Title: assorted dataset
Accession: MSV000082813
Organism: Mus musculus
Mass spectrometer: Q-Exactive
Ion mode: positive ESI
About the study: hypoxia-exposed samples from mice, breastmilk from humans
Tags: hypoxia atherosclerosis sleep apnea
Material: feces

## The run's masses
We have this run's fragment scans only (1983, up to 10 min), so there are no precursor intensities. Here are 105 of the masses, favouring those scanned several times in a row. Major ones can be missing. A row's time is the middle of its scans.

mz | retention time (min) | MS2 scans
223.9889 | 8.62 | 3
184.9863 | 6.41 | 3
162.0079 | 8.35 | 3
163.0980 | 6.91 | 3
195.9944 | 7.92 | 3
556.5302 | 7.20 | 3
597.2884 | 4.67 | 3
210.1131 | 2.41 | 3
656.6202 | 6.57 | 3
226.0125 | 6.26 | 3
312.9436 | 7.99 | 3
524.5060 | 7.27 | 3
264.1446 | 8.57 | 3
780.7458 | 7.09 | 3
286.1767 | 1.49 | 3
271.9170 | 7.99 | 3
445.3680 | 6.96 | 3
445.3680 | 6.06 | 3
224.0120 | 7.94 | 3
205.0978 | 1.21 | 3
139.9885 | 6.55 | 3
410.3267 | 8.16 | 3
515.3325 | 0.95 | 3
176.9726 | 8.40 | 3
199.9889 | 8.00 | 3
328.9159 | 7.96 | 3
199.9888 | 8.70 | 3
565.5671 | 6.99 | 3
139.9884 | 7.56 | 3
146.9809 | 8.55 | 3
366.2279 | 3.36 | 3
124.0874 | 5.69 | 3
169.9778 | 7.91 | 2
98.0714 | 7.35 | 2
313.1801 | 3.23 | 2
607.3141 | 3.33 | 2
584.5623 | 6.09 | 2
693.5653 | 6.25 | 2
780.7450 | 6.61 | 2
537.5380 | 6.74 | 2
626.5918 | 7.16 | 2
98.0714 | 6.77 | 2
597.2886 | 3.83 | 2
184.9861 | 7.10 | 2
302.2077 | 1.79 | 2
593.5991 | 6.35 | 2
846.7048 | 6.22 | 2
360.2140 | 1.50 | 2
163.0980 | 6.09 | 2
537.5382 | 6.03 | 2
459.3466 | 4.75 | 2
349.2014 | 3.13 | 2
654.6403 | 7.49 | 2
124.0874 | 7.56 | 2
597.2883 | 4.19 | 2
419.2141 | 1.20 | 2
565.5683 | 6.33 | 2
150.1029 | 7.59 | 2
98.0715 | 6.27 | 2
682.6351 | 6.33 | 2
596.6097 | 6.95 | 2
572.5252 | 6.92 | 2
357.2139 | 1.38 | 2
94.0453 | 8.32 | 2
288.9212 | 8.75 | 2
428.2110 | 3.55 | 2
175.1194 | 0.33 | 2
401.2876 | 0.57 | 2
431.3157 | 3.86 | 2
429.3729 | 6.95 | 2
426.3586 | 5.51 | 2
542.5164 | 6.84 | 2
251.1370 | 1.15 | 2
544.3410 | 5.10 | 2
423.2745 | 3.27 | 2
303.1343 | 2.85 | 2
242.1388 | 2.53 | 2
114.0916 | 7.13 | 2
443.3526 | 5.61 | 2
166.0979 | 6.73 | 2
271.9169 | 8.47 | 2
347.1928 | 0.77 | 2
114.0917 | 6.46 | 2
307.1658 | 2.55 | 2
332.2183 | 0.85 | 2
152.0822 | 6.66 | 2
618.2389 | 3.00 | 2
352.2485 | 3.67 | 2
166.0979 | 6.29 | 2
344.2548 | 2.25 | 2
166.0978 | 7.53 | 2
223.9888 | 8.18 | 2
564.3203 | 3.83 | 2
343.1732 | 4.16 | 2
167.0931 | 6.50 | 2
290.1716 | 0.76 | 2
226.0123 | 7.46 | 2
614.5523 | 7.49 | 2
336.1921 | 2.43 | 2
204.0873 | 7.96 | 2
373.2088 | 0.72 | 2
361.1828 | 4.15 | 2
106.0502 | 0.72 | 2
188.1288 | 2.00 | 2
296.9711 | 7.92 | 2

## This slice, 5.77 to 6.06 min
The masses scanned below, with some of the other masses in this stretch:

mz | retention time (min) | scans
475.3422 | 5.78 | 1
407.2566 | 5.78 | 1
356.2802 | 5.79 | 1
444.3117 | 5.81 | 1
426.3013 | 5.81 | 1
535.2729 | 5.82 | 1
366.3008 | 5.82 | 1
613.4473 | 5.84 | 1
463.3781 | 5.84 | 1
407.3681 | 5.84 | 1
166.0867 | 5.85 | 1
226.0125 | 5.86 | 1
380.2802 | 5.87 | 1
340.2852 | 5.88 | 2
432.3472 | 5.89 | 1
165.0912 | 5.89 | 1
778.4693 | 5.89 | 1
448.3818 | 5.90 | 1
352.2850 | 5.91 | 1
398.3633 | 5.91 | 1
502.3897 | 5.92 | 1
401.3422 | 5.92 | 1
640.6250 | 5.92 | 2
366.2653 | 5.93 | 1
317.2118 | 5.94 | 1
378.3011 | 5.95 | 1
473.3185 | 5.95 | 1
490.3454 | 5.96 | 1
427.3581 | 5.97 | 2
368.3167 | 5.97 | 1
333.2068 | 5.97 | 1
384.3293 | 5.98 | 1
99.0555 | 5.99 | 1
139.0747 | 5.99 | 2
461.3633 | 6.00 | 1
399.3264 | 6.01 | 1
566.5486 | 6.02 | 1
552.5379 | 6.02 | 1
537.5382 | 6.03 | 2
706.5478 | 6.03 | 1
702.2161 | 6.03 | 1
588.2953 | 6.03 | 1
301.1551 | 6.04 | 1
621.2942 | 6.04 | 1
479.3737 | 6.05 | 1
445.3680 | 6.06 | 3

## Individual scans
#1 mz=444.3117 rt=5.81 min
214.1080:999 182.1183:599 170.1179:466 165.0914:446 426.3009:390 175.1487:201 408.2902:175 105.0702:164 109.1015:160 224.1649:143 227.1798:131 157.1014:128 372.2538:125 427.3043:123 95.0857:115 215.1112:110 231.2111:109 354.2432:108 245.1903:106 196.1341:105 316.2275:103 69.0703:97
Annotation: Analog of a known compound (CCC(C)c1c(O)c(C(=O)C2C3C(C)CC(C)CC3C=CC2C2(C)OC2C)c(O)n1C); mass difference +14.0157, +CH2. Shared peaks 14, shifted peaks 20. So [M+H]+ of C27H41NO4. Probably one more CH2 (methylated form or homolog); the site is not known. The formula is firmer than the structure.
Peaks: 426.3009 C27H40NO3+ (H2O lost) | 408.2902 C27H38NO2+ (2 H2O lost) | 372.2538 C23H34NO3+ (C4H8O lost) | 354.2432 C23H32NO2+ (C4H10O2 lost) | 316.2275 C20H30NO2+ | 245.1903 C17H25O+ | 231.2111 C17H27+ | 227.1798 C17H23+ | 224.1649 C13H22NO2+ | 214.1080 C10H16NO4+ | 196.1341 C11H18NO2+ | 182.1183 C10H16NO2+ | 175.1487 C13H19+ | 170.1179 C9H16NO2+ | 157.1014 C12H13+ | 109.1015 C8H13+ | 105.0702 C8H9+ | 95.0857 C7H11+ | 69.0703 C5H9+

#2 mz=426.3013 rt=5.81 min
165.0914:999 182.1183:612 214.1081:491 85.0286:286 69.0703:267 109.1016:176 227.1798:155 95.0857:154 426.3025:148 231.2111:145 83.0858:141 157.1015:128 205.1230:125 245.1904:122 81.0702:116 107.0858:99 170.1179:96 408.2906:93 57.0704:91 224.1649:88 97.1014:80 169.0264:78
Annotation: Appears at about the same time as scan 1, and together they fit one molecule, C27H41NO4, as [M+H]+ there and [M+H-H2O]+ here. That would make the ion C27H40NO3+.
Peaks: 426.3025 precursor | 408.2906 C27H38NO2+ (H2O lost) | 245.1904 C17H25O+ | 231.2111 C17H27+ | 227.1798 C17H23+ | 224.1649 C13H22NO2+ | 205.1230 C13H17O2+ | 182.1183 C10H16NO2+ | 170.1179 C9H16NO2+ | 165.0914 C10H13O2+ | 157.1015 C12H13+ | 109.1016 C8H13+ | 107.0858 C8H11+ | 97.1014 C7H13+ | 95.0857 C7H11+ | 85.0286 C4H5O2+ | 83.0858 C6H11+ | 81.0702 C6H9+ | 69.0703 C5H9+ | 57.0704 C4H9+

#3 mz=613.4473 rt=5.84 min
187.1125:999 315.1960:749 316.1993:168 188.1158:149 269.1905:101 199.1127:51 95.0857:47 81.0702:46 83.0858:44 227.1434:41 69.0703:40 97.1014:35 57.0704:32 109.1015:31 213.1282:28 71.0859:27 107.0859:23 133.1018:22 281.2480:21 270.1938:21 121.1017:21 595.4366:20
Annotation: Ion formula C38H61O6+; adduct and structure open. (p = 0.93).
Peaks: 315.1960 C20H27O3+ | 269.1905 C19H25O+ | 227.1434 C16H19O+ | 199.1127 C14H15O+ | 187.1125 C13H15O+ | 95.0857 C7H11+ | 83.0858 C6H11+ | 81.0702 C6H9+ | 69.0703 C5H9+

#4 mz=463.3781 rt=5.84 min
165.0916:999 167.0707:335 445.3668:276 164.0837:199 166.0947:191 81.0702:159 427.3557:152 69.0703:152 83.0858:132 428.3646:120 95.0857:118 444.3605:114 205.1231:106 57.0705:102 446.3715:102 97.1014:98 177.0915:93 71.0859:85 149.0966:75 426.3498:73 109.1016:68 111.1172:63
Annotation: Ion formula C29H51O4+; adduct and structure open. (p = 0.97). Likely class: Prenol lipids.
Peaks: 444.3605 C29H48O3+• | 428.3646 C29H48O2+• | 205.1231 C13H17O2+ | 177.0915 C11H13O2+ | 167.0707 C9H11O3+ | 165.0916 C10H13O2+ | 164.0837 C10H12O2+• | 149.0966 C10H13O+ | 111.1172 C8H15+ | 109.1016 C8H13+ | 97.1014 C7H13+ | 95.0857 C7H11+ | 83.0858 C6H11+ | 81.0702 C6H9+ | 71.0859 C5H11+ | 69.0703 C5H9+ | 57.0705 C4H9+

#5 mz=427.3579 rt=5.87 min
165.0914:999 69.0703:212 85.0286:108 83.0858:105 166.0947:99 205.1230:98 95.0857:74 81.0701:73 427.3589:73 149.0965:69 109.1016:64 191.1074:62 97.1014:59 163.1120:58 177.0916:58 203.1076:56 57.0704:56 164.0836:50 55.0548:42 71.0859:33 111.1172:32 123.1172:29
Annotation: Ion formula C29H47O2+; adduct and structure open. (p = 0.99). Likely class: Prenol lipids.
Peaks: 427.3589 precursor | 205.1230 C13H17O2+ | 203.1076 C13H15O2+ | 191.1074 C12H15O2+ | 177.0916 C11H13O2+ | 165.0914 C10H13O2+ | 163.1120 C11H15O+ | 149.0965 C10H13O+ | 109.1016 C8H13+ | 97.1014 C7H13+ | 95.0857 C7H11+ | 85.0286 C4H5O2+ | 83.0858 C6H11+ | 81.0701 C6H9+ | 69.0703 C5H9+ | 57.0704 C4H9+ | 55.0548 C4H7+

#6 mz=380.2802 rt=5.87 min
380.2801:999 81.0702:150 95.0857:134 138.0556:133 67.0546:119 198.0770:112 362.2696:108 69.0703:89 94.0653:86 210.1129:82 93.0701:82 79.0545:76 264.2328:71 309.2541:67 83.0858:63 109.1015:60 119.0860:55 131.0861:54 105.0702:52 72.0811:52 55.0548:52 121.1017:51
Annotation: Ion formula C22H38NO4+; adduct and structure open. (p = 0.97).
Peaks: 380.2801 precursor | 362.2696 C22H36NO3+ (H2O lost) | 264.2328 C17H30NO+ | 210.1129 C11H16NO3+ | 198.0770 C9H12NO4+ | 138.0556 C7H8NO2+ | 131.0861 C10H11+ | 121.1017 C9H13+ | 119.0860 C9H11+ | 109.1015 C8H13+ | 105.0702 C8H9+ | 95.0857 C7H11+ | 94.0653 C6H8N+ | 93.0701 C7H9+ | 83.0858 C6H11+ | 81.0702 C6H9+ | 79.0545 C6H7+ | 72.0811 C4H10N+ | 69.0703 C5H9+ | 67.0546 C5H7+ | 55.0548 C4H7+

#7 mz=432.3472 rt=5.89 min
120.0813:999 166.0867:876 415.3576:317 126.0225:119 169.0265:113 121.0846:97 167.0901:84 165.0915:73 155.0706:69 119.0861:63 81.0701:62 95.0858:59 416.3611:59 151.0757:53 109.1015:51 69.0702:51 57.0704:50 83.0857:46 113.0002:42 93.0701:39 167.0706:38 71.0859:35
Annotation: C27H45NO3, [M+H]+, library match (level 2). SMILES CCCCCCCCCCCCCCCCCC(=O)NC(Cc1ccccc1)C(=O)O Chain isomers are possible.
Peaks: 167.0706 C9H11O3+ | 166.0867 C9H12NO2+ | 165.0915 C10H13O2+ | 155.0706 C8H11O3+ | 151.0757 C9H11O2+ | 120.0813 C8H10N+ | 119.0861 C9H11+ | 109.1015 C8H13+ | 95.0858 C7H11+ | 93.0701 C7H9+ | 83.0857 C6H11+ | 81.0701 C6H9+ | 71.0859 C5H11+ | 69.0702 C5H9+ | 57.0704 C4H9+

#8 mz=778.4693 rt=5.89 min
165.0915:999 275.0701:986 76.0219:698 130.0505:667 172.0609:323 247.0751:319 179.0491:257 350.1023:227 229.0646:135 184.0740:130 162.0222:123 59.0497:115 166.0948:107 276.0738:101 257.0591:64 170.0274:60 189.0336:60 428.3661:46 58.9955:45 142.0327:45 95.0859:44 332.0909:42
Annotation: Best ion formula, uncertain: C41H68N3O9S+. (p = 0.59).
Peaks: 332.0909 C12H18N3O6S+ | 172.0609 C7H10NO4+ | 170.0274 C7H8NO2S+ | 165.0915 C10H13O2+ | 162.0222 C5H8NO3S+ | 142.0327 C6H8NOS+ | 130.0505 C5H8NO3+ | 95.0859 C7H11+ | 76.0219 C2H6NS+ | 59.0497 C3H7O+ | 58.9955 C2H3S+

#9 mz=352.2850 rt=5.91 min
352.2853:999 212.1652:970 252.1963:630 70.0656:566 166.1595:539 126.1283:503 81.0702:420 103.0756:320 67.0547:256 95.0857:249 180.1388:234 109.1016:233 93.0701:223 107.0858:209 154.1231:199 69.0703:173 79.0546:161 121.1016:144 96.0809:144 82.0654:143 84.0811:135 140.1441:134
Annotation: Ion formula C21H38NO3+; adduct and structure open. (p = 0.98).
Peaks: 352.2853 precursor | 252.1963 C15H26NO2+ | 212.1652 C12H22NO2+ | 180.1388 C11H18NO+ | 166.1595 C11H20N+ | 154.1231 C9H16NO+ | 140.1441 C9H18N+ | 126.1283 C8H16N+ | 121.1016 C9H13+ | 109.1016 C8H13+ | 107.0858 C8H11+ | 103.0756 C5H11O2+ | 96.0809 C6H10N+ | 95.0857 C7H11+ | 93.0701 C7H9+ | 84.0811 C5H10N+ | 82.0654 C5H8N+ | 81.0702 C6H9+ | 79.0546 C6H7+ | 70.0656 C4H8N+ | 69.0703 C5H9+ | 67.0547 C5H7+

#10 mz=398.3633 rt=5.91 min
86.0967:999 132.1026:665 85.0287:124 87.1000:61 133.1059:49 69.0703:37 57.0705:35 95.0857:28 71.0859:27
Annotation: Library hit: OC(=O)C(CC(C)C)NC(=O)CCCCCCCCCCCCCCCCC; C24H47NO3; [M+H]+. Branching and double-bond position are not determined by this spectrum.
Peaks: 132.1026 C6H14NO2+ | 95.0857 C7H11+ | 86.0967 C5H12N+

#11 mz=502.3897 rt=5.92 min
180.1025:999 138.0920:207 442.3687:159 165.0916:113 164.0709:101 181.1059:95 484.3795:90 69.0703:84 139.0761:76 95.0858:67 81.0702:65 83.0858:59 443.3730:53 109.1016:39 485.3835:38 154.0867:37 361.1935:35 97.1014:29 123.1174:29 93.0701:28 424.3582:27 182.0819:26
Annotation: Best ion formula, uncertain: C31H52NO4+. (p = 0.65).
Peaks: 484.3795 C31H50NO3+ (H2O lost) | 442.3687 C29H48NO2+ (C2H4O2 lost) | 180.1025 C10H14NO2+ | 165.0916 C10H13O2+ | 164.0709 C9H10NO2+ | 139.0761 C8H11O2+ | 138.0920 C8H12NO+ | 95.0858 C7H11+ | 83.0858 C6H11+ | 81.0702 C6H9+ | 69.0703 C5H9+

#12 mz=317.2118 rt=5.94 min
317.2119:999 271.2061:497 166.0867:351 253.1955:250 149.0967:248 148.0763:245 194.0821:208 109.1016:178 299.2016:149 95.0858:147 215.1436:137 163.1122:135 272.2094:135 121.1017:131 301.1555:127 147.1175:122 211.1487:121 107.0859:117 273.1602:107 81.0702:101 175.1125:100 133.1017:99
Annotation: Ion formula C20H29O3+; adduct and structure open. (p = 1.00).
Peaks: 317.2119 precursor | 299.2016 C20H27O2+ (H2O lost) | 271.2061 C19H27O+ (CH2O2 lost) | 253.1955 C19H25+ (CH2O2 + H2O lost) | 215.1436 C15H19O+ | 211.1487 C16H19+ | 175.1125 C12H15O+ | 163.1122 C11H15O+ | 149.0967 C10H13O+ | 147.1175 C11H15+ | 133.1017 C10H13+ | 121.1017 C9H13+ | 109.1016 C8H13+ | 107.0859 C8H11+ | 95.0858 C7H11+ | 81.0702 C6H9+

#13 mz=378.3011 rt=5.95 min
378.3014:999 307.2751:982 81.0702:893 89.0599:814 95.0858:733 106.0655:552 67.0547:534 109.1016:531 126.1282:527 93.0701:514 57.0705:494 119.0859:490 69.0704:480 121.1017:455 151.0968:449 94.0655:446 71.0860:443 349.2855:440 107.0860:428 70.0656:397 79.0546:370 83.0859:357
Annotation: Ion formula C23H40NO3+; adduct and structure open. (p = 0.99).
Peaks: 378.3014 precursor | 126.1282 C8H16N+ | 121.1017 C9H13+ | 119.0859 C9H11+ | 109.1016 C8H13+ | 107.0860 C8H11+ | 106.0655 C7H8N+ | 95.0858 C7H11+ | 94.0655 C6H8N+ | 93.0701 C7H9+ | 83.0859 C6H11+ | 81.0702 C6H9+ | 79.0546 C6H7+ | 71.0860 C5H11+ | 70.0656 C4H8N+ | 69.0704 C5H9+ | 67.0547 C5H7+ | 57.0705 C4H9+

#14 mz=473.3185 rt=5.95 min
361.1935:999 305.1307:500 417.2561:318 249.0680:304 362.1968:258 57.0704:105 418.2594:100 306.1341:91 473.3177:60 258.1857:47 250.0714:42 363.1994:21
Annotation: Likely formula C29H45O3P ([M+H]+, ion C29H46O3P+). (p = 0.94). Likely class: Benzene and substituted derivatives.
Peaks: 473.3177 precursor | 417.2561 C25H38O3P+ (C4H8 lost) | 361.1935 C21H30O3P+ | 305.1307 C17H22O3P+ | 249.0680 C13H14O3P+ | 57.0704 C4H9+
Candidates for C29H45O3P [M+H]+, with the chance of each: CC(C)(C)c1ccc(OP(C)(=O)Oc2ccc(C(C)(C)C)cc2C(C)(C)C)c(C(C)(C)C)c1, p=25% | bis(2,4-ditert-butylphenyl) methyl phosphite, COP(Oc1ccc(C(C)(C)C)cc1C(C)(C)C)Oc1ccc(C(C)(C)C)cc1C(C)(C)C, p=14% | Cc1cc(C(C)(C)C)c(OP(O)Oc2ccc(C(C)(C)C)cc2C(C)(C)C)c(C(C)(C)C)c1, p=11% | something else, p=50%

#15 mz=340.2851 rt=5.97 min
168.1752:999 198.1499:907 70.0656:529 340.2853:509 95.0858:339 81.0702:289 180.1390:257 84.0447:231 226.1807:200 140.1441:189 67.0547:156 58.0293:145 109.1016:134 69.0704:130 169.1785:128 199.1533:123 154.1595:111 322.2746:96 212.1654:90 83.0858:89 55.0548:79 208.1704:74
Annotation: Ion formula C20H38NO3+; adduct and structure open. (p = 0.99).
Peaks: 340.2853 precursor | 322.2746 C20H36NO2+ (H2O lost) | 226.1807 C13H24NO2+ | 212.1654 C12H22NO2+ | 208.1704 C13H22NO+ | 198.1499 C11H20NO2+ | 180.1390 C11H18NO+ | 168.1752 C11H22N+ | 154.1595 C10H20N+ | 140.1441 C9H18N+ | 109.1016 C8H13+ | 95.0858 C7H11+ | 84.0447 C4H6NO+ | 83.0858 C6H11+ | 81.0702 C6H9+ | 70.0656 C4H8N+ | 69.0704 C5H9+ | 67.0547 C5H7+ | 58.0293 C2H4NO+ | 55.0548 C4H7+

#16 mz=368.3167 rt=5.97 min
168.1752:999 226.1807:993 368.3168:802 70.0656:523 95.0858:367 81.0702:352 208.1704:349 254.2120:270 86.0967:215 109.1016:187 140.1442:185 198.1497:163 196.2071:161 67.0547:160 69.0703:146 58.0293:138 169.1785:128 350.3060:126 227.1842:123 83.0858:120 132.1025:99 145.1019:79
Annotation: Best ion formula, uncertain: C22H42NO3+. (p = 0.89).
Peaks: 368.3168 precursor | 350.3060 C22H40NO2+ (H2O lost) | 254.2120 C15H28NO2+ | 226.1807 C13H24NO2+ | 208.1704 C13H22NO+ | 198.1497 C11H20NO2+ | 196.2071 C13H26N+ | 168.1752 C11H22N+ | 145.1019 C11H13+ | 140.1442 C9H18N+ | 132.1025 C6H14NO2+ | 109.1016 C8H13+ | 95.0858 C7H11+ | 86.0967 C5H12N+ | 83.0858 C6H11+ | 81.0702 C6H9+ | 70.0656 C4H8N+ | 69.0703 C5H9+ | 67.0547 C5H7+ | 58.0293 C2H4NO+

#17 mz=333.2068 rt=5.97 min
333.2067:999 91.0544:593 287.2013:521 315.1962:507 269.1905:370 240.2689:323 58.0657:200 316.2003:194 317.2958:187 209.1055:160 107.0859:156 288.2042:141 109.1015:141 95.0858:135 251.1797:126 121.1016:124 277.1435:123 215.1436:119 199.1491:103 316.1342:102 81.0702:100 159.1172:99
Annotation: Ion formula C20H29O4+; adduct and structure open. (p = 1.00).
Peaks: 333.2067 precursor | 315.1962 C20H27O3+ (H2O lost) | 287.2013 C19H27O2+ (CH2O2 lost) | 277.1435 C16H21O4+ (C4H8 lost) | 269.1905 C19H25O+ (CH2O2 + H2O lost) | 251.1797 C19H23+ | 215.1436 C15H19O+ | 199.1491 C15H19+ | 159.1172 C12H15+ | 121.1016 C9H13+ | 109.1015 C8H13+ | 107.0859 C8H11+ | 95.0858 C7H11+ | 91.0544 C7H7+ | 81.0702 C6H9+
Candidates for C20H28O4 [M+H]+, with the chance of each: C=C1CCC2C(C)(CO)C(O)CCC2(C)C1C=CC1=CCOC1=O, p=22% | something else, p=78%

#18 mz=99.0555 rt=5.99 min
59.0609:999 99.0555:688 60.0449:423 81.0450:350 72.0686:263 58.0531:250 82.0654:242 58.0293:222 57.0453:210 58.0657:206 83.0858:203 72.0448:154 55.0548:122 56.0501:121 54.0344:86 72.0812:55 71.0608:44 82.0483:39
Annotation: Ion formula C4H7N2O+; adduct and structure open. (p = 0.98).
Peaks: 99.0555 precursor | 81.0450 C4H5N2+ (H2O lost) | 72.0448 C3H6NO+ (HCN lost) | 71.0608 C3H7N2+ (CO lost) | 60.0449 C2H6NO+ (C2HN lost) | 58.0293 C2H4NO+ (C2H3N lost) | 57.0453 C2H5N2+ (C2H2O lost) | 56.0501 C3H6N+ (HNCO lost) | 54.0344 C3H4N+ (CH3NO lost)

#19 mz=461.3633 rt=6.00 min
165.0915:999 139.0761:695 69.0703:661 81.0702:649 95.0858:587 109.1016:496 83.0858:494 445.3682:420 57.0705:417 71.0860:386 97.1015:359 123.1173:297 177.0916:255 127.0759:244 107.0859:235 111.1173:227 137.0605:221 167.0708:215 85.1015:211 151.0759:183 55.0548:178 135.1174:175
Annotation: Ion formula C29H49O4+; adduct and structure open. (p = 0.99).
Peaks: 177.0916 C11H13O2+ | 167.0708 C9H11O3+ | 165.0915 C10H13O2+ | 151.0759 C9H11O2+ | 139.0761 C8H11O2+ | 137.0605 C8H9O2+ | 135.1174 C10H15+ | 127.0759 C7H11O2+ | 123.1173 C9H15+ | 111.1173 C8H15+ | 109.1016 C8H13+ | 107.0859 C8H11+ | 97.1015 C7H13+ | 95.0858 C7H11+ | 85.1015 C6H13+ | 83.0858 C6H11+ | 81.0702 C6H9+ | 71.0860 C5H11+ | 69.0703 C5H9+ | 57.0705 C4H9+ | 55.0548 C4H7+

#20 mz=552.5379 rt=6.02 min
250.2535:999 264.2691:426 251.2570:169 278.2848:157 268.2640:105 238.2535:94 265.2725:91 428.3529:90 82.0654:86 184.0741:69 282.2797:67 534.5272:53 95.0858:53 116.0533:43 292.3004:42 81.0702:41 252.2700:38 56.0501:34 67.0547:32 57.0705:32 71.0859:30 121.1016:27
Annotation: Fragments are those of a ceramide. Mass fits Cer 35:1;O2, C35H69NO3, as [M+H]+.
Peaks: 534.5272 C35H68NO2+ (H2O lost) | 292.3004 C20H38N+ | 282.2797 C18H36NO+ | 278.2848 C19H36N+ | 268.2640 C17H34NO+ | 264.2691 C18H34N+ | 250.2535 C17H32N+ | 238.2535 C16H32N+ | 95.0858 C7H11+ | 82.0654 C5H8N+ | 81.0702 C6H9+

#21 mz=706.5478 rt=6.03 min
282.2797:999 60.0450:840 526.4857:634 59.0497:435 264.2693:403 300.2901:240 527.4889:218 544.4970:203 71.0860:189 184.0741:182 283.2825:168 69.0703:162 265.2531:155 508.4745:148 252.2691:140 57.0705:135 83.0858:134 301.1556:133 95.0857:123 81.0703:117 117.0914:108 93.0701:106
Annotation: Likely formula C38H75NO10 ([M+H]+, ion C38H76NO10+). (p = 0.98).
Peaks: 544.4970 C32H66NO5+ | 526.4857 C32H64NO4+ | 508.4745 C32H62NO3+ | 300.2901 C18H38NO2+ | 282.2797 C18H36NO+ | 265.2531 C18H33O+ | 264.2693 C18H34N+ | 252.2691 C17H34N+ | 117.0914 C6H13O2+ | 95.0857 C7H11+ | 93.0701 C7H9+ | 83.0858 C6H11+ | 81.0703 C6H9+ | 71.0860 C5H11+ | 69.0703 C5H9+ | 60.0450 C2H6NO+ | 59.0497 C3H7O+ | 57.0705 C4H9+

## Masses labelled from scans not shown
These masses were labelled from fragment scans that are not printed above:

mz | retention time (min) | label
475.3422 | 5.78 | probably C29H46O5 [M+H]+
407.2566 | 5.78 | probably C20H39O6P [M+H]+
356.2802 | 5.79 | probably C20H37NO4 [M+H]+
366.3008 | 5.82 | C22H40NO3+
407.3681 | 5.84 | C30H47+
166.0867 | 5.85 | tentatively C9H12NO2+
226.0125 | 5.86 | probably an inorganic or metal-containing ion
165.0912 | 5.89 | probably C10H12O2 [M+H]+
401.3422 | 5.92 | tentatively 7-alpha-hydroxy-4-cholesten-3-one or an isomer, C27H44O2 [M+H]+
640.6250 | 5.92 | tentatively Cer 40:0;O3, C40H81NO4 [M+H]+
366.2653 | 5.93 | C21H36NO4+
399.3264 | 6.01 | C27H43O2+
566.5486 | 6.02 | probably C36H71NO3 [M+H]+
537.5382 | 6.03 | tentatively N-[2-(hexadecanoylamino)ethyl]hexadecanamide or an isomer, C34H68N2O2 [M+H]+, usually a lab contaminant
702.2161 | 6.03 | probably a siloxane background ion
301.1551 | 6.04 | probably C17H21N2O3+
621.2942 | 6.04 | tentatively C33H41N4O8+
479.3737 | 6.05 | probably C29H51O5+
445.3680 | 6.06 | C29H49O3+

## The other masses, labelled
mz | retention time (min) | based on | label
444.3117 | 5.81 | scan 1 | probably C27H41NO4 [M+H]+
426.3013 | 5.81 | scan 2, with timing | probably [M+H-H2O]+ of the molecule that gives 444.3117 (C27H41NO4)
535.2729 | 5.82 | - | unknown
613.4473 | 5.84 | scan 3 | C38H61O6+
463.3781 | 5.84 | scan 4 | C29H51O4+
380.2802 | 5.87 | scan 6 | C22H38NO4+
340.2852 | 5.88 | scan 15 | C20H38NO3+
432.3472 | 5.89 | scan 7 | putatively CCCCCCCCCCCCCCCCCC(=O)NC(Cc1ccccc1)C(=O)O or an isomer, C27H45NO3 [M+H]+
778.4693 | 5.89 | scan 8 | tentatively C41H68N3O9S+
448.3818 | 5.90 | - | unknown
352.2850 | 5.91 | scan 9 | C21H38NO3+
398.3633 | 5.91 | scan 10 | putatively CCCCCCCCCCCCCCCCCC(=O)NC(CC(C)C)C(=O)O or an isomer, C24H47NO3 [M+H]+
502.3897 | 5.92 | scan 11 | tentatively C31H52NO4+
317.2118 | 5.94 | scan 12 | C20H29O3+
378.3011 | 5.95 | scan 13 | C23H40NO3+
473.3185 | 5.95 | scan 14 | probably C29H45O3P [M+H]+
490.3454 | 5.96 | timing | probably [M+NH4]+ of the molecule that gives 473.3185 (C29H45O3P)
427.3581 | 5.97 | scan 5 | C29H47O2+
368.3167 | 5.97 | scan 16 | tentatively C22H42NO3+
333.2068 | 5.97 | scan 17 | C20H29O4+
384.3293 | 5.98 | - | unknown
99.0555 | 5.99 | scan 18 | C4H7N2O+
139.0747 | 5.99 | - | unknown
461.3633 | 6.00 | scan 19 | C29H49O4+
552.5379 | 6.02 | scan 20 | Cer 35:1;O2, C35H69NO3 [M+H]+
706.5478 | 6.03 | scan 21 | probably C38H75NO10 [M+H]+
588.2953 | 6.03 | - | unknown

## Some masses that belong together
- At 5.81 min, 2 masses probably come from one molecule, C27H41NO4: 444.3117 [M+H]+ and 426.3013 [M+H-H2O]+.
- At 5.95 min, 2 masses probably come from one molecule, C29H45O3P: 473.3185 [M+H]+ and 490.3454 [M+NH4]+.